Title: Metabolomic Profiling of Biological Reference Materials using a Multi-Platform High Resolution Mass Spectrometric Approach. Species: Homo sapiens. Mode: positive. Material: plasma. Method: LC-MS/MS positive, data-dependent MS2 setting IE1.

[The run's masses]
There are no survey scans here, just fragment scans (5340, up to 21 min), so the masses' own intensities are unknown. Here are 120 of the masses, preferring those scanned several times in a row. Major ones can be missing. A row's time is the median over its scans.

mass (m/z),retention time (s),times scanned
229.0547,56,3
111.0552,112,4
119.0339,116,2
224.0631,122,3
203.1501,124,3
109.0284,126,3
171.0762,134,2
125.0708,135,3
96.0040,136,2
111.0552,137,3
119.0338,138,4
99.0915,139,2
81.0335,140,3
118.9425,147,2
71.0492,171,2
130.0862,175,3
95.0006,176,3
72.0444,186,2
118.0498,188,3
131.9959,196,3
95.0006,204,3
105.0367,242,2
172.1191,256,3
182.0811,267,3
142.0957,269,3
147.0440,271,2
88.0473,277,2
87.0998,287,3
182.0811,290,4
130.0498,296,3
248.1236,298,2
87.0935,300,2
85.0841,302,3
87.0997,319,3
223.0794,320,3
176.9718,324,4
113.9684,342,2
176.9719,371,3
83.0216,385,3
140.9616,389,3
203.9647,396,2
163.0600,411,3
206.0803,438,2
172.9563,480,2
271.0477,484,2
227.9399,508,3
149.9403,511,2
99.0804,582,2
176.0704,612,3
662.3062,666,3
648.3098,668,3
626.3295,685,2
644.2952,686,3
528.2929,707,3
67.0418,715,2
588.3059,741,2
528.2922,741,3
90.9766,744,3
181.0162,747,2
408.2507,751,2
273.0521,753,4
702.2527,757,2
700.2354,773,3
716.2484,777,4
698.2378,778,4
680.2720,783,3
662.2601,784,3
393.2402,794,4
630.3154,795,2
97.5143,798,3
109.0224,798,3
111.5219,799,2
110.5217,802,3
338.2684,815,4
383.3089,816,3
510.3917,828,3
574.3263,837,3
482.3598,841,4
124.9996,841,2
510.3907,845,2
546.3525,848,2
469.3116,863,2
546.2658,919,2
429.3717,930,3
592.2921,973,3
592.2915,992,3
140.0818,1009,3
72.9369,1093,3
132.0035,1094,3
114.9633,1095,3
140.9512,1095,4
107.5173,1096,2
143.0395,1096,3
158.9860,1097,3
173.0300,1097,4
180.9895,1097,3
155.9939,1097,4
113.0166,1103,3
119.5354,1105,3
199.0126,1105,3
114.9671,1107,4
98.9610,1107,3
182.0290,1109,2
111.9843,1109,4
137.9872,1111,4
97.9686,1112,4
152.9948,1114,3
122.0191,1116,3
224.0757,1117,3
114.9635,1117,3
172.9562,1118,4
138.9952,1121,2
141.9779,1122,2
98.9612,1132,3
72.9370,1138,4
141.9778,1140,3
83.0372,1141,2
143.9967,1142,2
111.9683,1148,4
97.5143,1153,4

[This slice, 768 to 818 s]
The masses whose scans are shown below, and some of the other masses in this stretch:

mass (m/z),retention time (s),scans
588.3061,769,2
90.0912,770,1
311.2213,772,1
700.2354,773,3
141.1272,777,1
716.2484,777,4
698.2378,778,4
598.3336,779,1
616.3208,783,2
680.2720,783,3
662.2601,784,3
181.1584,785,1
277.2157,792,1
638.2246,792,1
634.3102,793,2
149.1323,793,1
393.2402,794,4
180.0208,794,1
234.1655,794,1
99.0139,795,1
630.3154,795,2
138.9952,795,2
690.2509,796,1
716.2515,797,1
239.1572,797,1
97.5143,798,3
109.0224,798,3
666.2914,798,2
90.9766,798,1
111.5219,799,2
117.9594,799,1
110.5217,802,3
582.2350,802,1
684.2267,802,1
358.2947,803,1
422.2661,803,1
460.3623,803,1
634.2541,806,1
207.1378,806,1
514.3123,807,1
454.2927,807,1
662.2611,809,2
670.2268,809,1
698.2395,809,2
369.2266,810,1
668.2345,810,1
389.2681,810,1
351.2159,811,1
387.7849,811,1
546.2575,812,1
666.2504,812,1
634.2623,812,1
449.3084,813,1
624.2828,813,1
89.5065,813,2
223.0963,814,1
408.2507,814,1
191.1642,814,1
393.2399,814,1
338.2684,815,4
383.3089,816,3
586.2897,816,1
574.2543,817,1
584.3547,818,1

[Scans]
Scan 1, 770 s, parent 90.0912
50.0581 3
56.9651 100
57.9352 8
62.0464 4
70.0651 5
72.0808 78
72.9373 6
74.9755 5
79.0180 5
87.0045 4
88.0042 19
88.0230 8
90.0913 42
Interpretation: Composition C4H12NO+; not identified further.

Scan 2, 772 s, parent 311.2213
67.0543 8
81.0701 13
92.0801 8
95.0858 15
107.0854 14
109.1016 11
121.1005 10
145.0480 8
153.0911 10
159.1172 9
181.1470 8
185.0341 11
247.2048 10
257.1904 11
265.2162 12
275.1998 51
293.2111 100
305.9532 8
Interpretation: Composition C18H31O4+; not identified further.
Peaks:
- 293.2111: C18H29O3+ (H2O lost)
- 275.1998: C18H27O2+ (2 H2O lost)
- 265.2162: C17H29O2+ (CH2O2 lost)
- 257.1904: C18H25O+ (3 H2O lost)
- 247.2048: C17H27O+ (CH2O2 + H2O lost)
- 159.1172: C12H15+
- 153.0911: C9H13O2+ (C9H18O2 lost)
- 121.1005: C9H13+ (C9H18O4 lost)
- 109.1016: C8H13+
- 107.0854: C8H11+
- 95.0858: C7H11+
- 81.0701: C6H9+
- 67.0543: C5H7+

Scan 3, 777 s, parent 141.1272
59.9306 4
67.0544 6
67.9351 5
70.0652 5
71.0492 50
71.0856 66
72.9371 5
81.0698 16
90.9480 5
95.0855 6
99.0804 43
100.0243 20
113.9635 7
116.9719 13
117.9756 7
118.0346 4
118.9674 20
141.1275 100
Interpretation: Composition C9H17O+; not identified further.
Peaks:
- 141.1275: precursor
- 99.0804: C6H11O+ (C3H6 lost)
- 95.0855: C7H11+ (C2H6O lost)
- 81.0698: C6H9+ (C3H8O lost)
- 71.0856: C5H11+ (C4H6O lost)
- 71.0492: C4H7O+ (C5H10 lost)
- 67.0544: C5H7+ (C4H10O lost)

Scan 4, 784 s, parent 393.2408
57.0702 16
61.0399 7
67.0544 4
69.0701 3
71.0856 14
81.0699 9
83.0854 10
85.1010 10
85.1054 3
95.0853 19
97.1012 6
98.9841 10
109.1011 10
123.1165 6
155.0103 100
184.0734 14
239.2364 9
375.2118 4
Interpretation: Composition C19H38O6P+; not identified further. Class: Glycerophospholipids.
Peaks:
- 239.2364: C16H31O+ (C3H7O5P lost)
- 155.0103: C3H8O5P+
- 123.1165: C9H15+
- 109.1011: C8H13+
- 98.9841: H4O4P+
- 97.1012: C7H13+
- 95.0853: C7H11+
- 85.1010: C6H13+
- 83.0854: C6H11+
- 81.0699: C6H9+
- 71.0856: C5H11+
- 67.0544: C5H7+
- 57.0702: C4H9+

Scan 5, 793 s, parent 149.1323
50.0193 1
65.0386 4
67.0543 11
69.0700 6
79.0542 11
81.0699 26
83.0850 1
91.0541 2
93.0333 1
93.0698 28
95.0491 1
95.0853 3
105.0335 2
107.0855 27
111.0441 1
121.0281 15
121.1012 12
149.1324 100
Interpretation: Composition C11H17+; not identified further.
Peaks:
- 149.1324: precursor
- 121.1012: C9H13+ (C2H4 lost)
- 107.0855: C8H11+ (C3H6 lost)
- 95.0853: C7H11+ (C4H6 lost)
- 93.0698: C7H9+ (C4H8 lost)
- 91.0541: C7H7+ (C4H10 lost)
- 83.0850: C6H11+ (C5H6 lost)
- 81.0699: C6H9+ (C5H8 lost)
- 79.0542: C6H7+ (C5H10 lost)
- 69.0700: C5H9+ (C6H8 lost)
- 67.0543: C5H7+ (C6H10 lost)
- 65.0386: C5H5+ (C6H12 lost)

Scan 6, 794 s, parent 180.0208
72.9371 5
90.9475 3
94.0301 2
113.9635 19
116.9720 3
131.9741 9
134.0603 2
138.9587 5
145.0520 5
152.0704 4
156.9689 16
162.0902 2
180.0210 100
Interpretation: Reads as inorganic or metal-containing ion.

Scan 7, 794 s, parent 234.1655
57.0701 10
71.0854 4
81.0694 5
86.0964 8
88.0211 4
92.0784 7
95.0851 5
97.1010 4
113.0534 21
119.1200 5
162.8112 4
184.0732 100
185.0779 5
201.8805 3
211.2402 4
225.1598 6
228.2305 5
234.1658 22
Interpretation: Low-mass fragments fit 57.0701 C4H9+.

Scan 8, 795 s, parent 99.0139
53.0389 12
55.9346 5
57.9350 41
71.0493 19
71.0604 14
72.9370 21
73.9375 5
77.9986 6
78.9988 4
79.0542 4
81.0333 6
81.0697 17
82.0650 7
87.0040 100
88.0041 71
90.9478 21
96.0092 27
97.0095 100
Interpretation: Low-mass fragments fit 53.0389 C4H5+.

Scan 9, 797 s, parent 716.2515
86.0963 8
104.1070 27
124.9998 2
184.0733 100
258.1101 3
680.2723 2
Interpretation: Formula candidates: C33H43NNaO15+ 0.46. Low-mass fragments fit 104.1070 C5H14NO+, 86.0963 C5H12N+. Possible markers: 104.1070 (choline).

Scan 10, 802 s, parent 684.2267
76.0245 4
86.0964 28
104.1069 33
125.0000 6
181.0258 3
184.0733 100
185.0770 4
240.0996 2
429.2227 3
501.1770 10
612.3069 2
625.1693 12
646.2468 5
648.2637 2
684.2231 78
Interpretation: Low-mass fragments fit 104.1069 C5H14NO+, 86.0964 C5H12N+. Possible markers: 104.1069 (choline).

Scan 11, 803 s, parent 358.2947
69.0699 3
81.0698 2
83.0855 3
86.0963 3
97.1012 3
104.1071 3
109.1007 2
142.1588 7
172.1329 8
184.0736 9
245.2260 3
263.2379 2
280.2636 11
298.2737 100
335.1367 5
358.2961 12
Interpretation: Composition C20H40NO4+; not identified further.
Peaks:
- 358.2961: precursor
- 298.2737: C18H36NO2+ (C2H4O2 lost)
- 280.2636: C18H34NO+ (C2H6O3 lost)
- 172.1329: C9H18NO2+ (C11H22O2 lost)
- 142.1588: C9H20N+

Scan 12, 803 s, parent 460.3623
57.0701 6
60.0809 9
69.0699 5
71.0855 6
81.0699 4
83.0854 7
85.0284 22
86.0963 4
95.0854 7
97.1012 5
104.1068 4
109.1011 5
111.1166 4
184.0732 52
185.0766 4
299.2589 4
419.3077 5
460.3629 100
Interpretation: Lipid: CAR 18:0;O2 (C25H49NO6, [M+H]+). Only the carbons, unsaturation and extra oxygens of the chain are known.
Peaks:
- 460.3629: precursor
- 299.2589: C18H35O3+ (C7H15NO3 lost)
- 111.1166: C8H15+
- 109.1011: C8H13+
- 104.1068: C5H14NO+
- 97.1012: C7H13+
- 95.0854: C7H11+
- 86.0963: C5H12N+
- 85.0284: C4H5O2+
- 83.0854: C6H11+
- 81.0699: C6H9+
- 71.0855: C5H11+
- 69.0699: C5H9+
- 60.0809: C3H10N+
- 57.0701: C4H9+

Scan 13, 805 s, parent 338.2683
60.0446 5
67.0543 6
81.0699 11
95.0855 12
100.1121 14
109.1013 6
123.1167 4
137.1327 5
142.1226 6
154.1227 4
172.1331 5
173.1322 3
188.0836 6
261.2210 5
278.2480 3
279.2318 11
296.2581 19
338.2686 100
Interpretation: Composition C20H36NO3+; not identified further.
Peaks:
- 338.2686: precursor
- 296.2581: C18H34NO2+ (C2H2O lost)
- 279.2318: C18H31O2+ (C2H5NO lost)
- 278.2480: C18H32NO+ (C2H4O2 lost)
- 261.2210: C18H29O+ (C2H7NO2 lost)
- 173.1322: C13H17+
- 172.1331: C9H18NO2+ (C11H18O lost)
- 154.1227: C9H16NO+ (C11H20O2 lost)
- 142.1226: C8H16NO+ (C12H20O2 lost)
- 137.1327: C10H17+
- 123.1167: C9H15+
- 109.1013: C8H13+
- 100.1121: C6H14N+
- 95.0855: C7H11+
- 81.0699: C6H9+
- 67.0543: C5H7+
- 60.0446: C2H6NO+

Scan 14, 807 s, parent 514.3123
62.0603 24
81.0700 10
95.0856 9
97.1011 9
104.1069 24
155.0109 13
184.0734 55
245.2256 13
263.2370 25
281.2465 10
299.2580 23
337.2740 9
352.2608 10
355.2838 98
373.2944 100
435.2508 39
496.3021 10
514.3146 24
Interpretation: Best ion formula, uncertain: C23H49NO9P+. Another ion of the same compound would help confirm this.
Peaks:
- 514.3146: precursor
- 496.3021: C23H47NO8P+ (H2O lost)
- 435.2508: C21H40O7P+
- 373.2944: C21H41O5+ (C2H8NO4P lost)
- 355.2838: C21H39O4+
- 352.2608: C17H39NO4P+ (C6H10O5 lost)
- 337.2740: C21H37O3+
- 299.2580: C18H35O3+
- 281.2465: C18H33O2+
- 263.2370: C18H31O+
- 245.2256: C18H29+
- 184.0734: C5H15NO4P+
- 155.0109: C3H8O5P+
- 104.1069: C5H14NO+
- 97.1011: C7H13+
- 95.0856: C7H11+
- 81.0700: C6H9+
- 62.0603: C2H8NO+

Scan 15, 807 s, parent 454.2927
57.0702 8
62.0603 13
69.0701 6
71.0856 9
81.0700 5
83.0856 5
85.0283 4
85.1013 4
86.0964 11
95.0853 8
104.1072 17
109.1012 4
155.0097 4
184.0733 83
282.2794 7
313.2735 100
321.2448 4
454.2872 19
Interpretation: Best ion formula, uncertain: C21H45NO7P+. Class: Glycerophospholipids. This scan alone may not settle the call.
Peaks:
- 454.2872: precursor
- 313.2735: C19H37O3+ (C2H8NO4P lost)
- 282.2794: C18H36NO+ (C3H9O6P lost)
- 184.0733: C5H15NO4P+
- 155.0097: C3H8O5P+
- 109.1012: C8H13+
- 104.1072: C5H14NO+
- 95.0853: C7H11+
- 86.0964: C5H12N+
- 85.1013: C6H13+
- 85.0283: C4H5O2+
- 83.0856: C6H11+
- 81.0700: C6H9+
- 71.0856: C5H11+
- 69.0701: C5H9+
- 62.0603: C2H8NO+
- 57.0702: C4H9+

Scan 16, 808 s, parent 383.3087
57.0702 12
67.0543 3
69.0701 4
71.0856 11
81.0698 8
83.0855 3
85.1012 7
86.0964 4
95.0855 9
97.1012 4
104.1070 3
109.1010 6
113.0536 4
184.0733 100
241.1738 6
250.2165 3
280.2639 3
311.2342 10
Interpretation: Low-mass fragments fit 109.1010 C8H13+, 95.0855 C7H11+, 85.1012 C6H13+, 81.0698 C6H9+, 71.0856 C5H11+, 57.0702 C4H9+.

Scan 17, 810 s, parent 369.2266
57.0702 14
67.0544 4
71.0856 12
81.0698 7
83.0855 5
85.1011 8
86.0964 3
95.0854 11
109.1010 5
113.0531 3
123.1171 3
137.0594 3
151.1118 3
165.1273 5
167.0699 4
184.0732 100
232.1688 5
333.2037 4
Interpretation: Formula candidates: C20H33O6+ 0.79. If C20H33O6+: fragment formulas: 165.1273 C11H17O+, 109.1010 C8H13+, 95.0854 C7H11+, 85.1011 C6H13+, 83.0855 C6H11+, 81.0698 C6H9+, 71.0856 C5H11+, 67.0544 C5H7+, 57.0702 C4H9+.

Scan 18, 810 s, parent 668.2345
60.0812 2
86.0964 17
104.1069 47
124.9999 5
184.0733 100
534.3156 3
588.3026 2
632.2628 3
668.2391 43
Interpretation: Low-mass fragments fit 104.1069 C5H14NO+, 86.0964 C5H12N+. Possible markers: 104.1069 (choline).

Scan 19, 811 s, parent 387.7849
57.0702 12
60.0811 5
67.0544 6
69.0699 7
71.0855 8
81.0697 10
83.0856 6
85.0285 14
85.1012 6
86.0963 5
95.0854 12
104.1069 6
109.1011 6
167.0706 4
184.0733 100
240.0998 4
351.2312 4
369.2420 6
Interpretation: Low-mass fragments fit 109.1011 C8H13+, 104.1069 C5H14NO+, 95.0854 C7H11+, 86.0963 C5H12N+, 85.1012 C6H13+, 85.0285 C4H5O2+, 83.0856 C6H11+, 81.0697 C6H9+, 71.0855 C5H11+, 69.0699 C5H9+, 67.0544 C5H7+, 57.0702 C4H9+.

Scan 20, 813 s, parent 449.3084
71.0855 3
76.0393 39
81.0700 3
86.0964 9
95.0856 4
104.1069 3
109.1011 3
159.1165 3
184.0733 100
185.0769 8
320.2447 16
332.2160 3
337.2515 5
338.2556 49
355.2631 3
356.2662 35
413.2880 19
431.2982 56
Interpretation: Precursor loses H2O to 431.2982, 2 H2O to 413.2880. Low-mass fragments fit 86.0964 C5H12N+, 76.0393 C2H6NO2+.

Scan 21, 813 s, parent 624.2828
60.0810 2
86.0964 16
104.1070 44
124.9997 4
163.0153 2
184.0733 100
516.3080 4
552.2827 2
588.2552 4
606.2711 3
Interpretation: Formula candidates: C34H43ClN3O6+ 0.08. Low-mass fragments fit 104.1070 C5H14NO+, 86.0964 C5H12N+. Possible markers: 104.1070 (choline).

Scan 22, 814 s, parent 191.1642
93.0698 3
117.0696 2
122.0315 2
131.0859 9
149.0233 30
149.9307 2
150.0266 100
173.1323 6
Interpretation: No annotation.

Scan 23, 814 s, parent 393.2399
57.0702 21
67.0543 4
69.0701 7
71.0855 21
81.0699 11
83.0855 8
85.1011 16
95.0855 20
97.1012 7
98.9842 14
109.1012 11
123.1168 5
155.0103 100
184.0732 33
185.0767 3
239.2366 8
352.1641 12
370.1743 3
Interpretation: Formula candidates: C19H38O6P+ 0.49. Low-mass fragments fit 109.1012 C8H13+, 97.1012 C7H13+, 95.0855 C7H11+, 85.1011 C6H13+, 83.0855 C6H11+, 81.0699 C6H9+, 71.0855 C5H11+, 69.0701 C5H9+, 57.0702 C4H9+.

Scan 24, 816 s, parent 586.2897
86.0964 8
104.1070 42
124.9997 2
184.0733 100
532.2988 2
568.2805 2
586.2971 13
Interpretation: Low-mass fragments fit 104.1070 C5H14NO+, 86.0964 C5H12N+. Possible markers: 104.1070 (choline).

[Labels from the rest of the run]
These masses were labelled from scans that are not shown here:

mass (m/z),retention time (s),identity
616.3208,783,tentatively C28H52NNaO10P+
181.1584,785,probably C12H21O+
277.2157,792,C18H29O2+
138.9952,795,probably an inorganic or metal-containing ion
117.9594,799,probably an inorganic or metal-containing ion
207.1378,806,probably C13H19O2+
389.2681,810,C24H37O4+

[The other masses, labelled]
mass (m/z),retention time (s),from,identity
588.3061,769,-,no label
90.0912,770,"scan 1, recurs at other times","probably C4H12NO+ (perhaps background, or a peak's tail)"
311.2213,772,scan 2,C18H31O4+
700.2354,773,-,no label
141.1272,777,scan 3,C9H17O+
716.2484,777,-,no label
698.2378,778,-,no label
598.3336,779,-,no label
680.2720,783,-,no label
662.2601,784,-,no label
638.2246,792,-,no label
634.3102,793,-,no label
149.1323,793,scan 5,C11H17+
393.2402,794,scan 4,C19H38O6P+
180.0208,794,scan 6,probably an inorganic or metal-containing ion
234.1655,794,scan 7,no label
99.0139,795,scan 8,no label
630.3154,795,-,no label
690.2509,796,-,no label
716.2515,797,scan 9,no label
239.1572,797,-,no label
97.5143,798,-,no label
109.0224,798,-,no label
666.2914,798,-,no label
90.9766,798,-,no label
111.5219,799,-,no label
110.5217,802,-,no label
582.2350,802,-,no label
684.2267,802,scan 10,no label
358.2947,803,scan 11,C20H40NO4+
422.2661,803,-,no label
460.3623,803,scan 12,"CAR 18:0;O2, C25H49NO6 [M+H]+"
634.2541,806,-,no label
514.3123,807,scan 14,tentatively C23H49NO9P+
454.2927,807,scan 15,tentatively C21H45NO7P+
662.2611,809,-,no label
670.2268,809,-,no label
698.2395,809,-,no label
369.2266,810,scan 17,no label
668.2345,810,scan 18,no label
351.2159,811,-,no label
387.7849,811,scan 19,no label
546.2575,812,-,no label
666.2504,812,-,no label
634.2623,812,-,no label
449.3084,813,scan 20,no label
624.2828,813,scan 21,no label
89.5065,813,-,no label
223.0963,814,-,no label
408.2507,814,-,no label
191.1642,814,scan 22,no label
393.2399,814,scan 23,no label
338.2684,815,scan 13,C20H36NO3+
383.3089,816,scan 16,no label
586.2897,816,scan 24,no label
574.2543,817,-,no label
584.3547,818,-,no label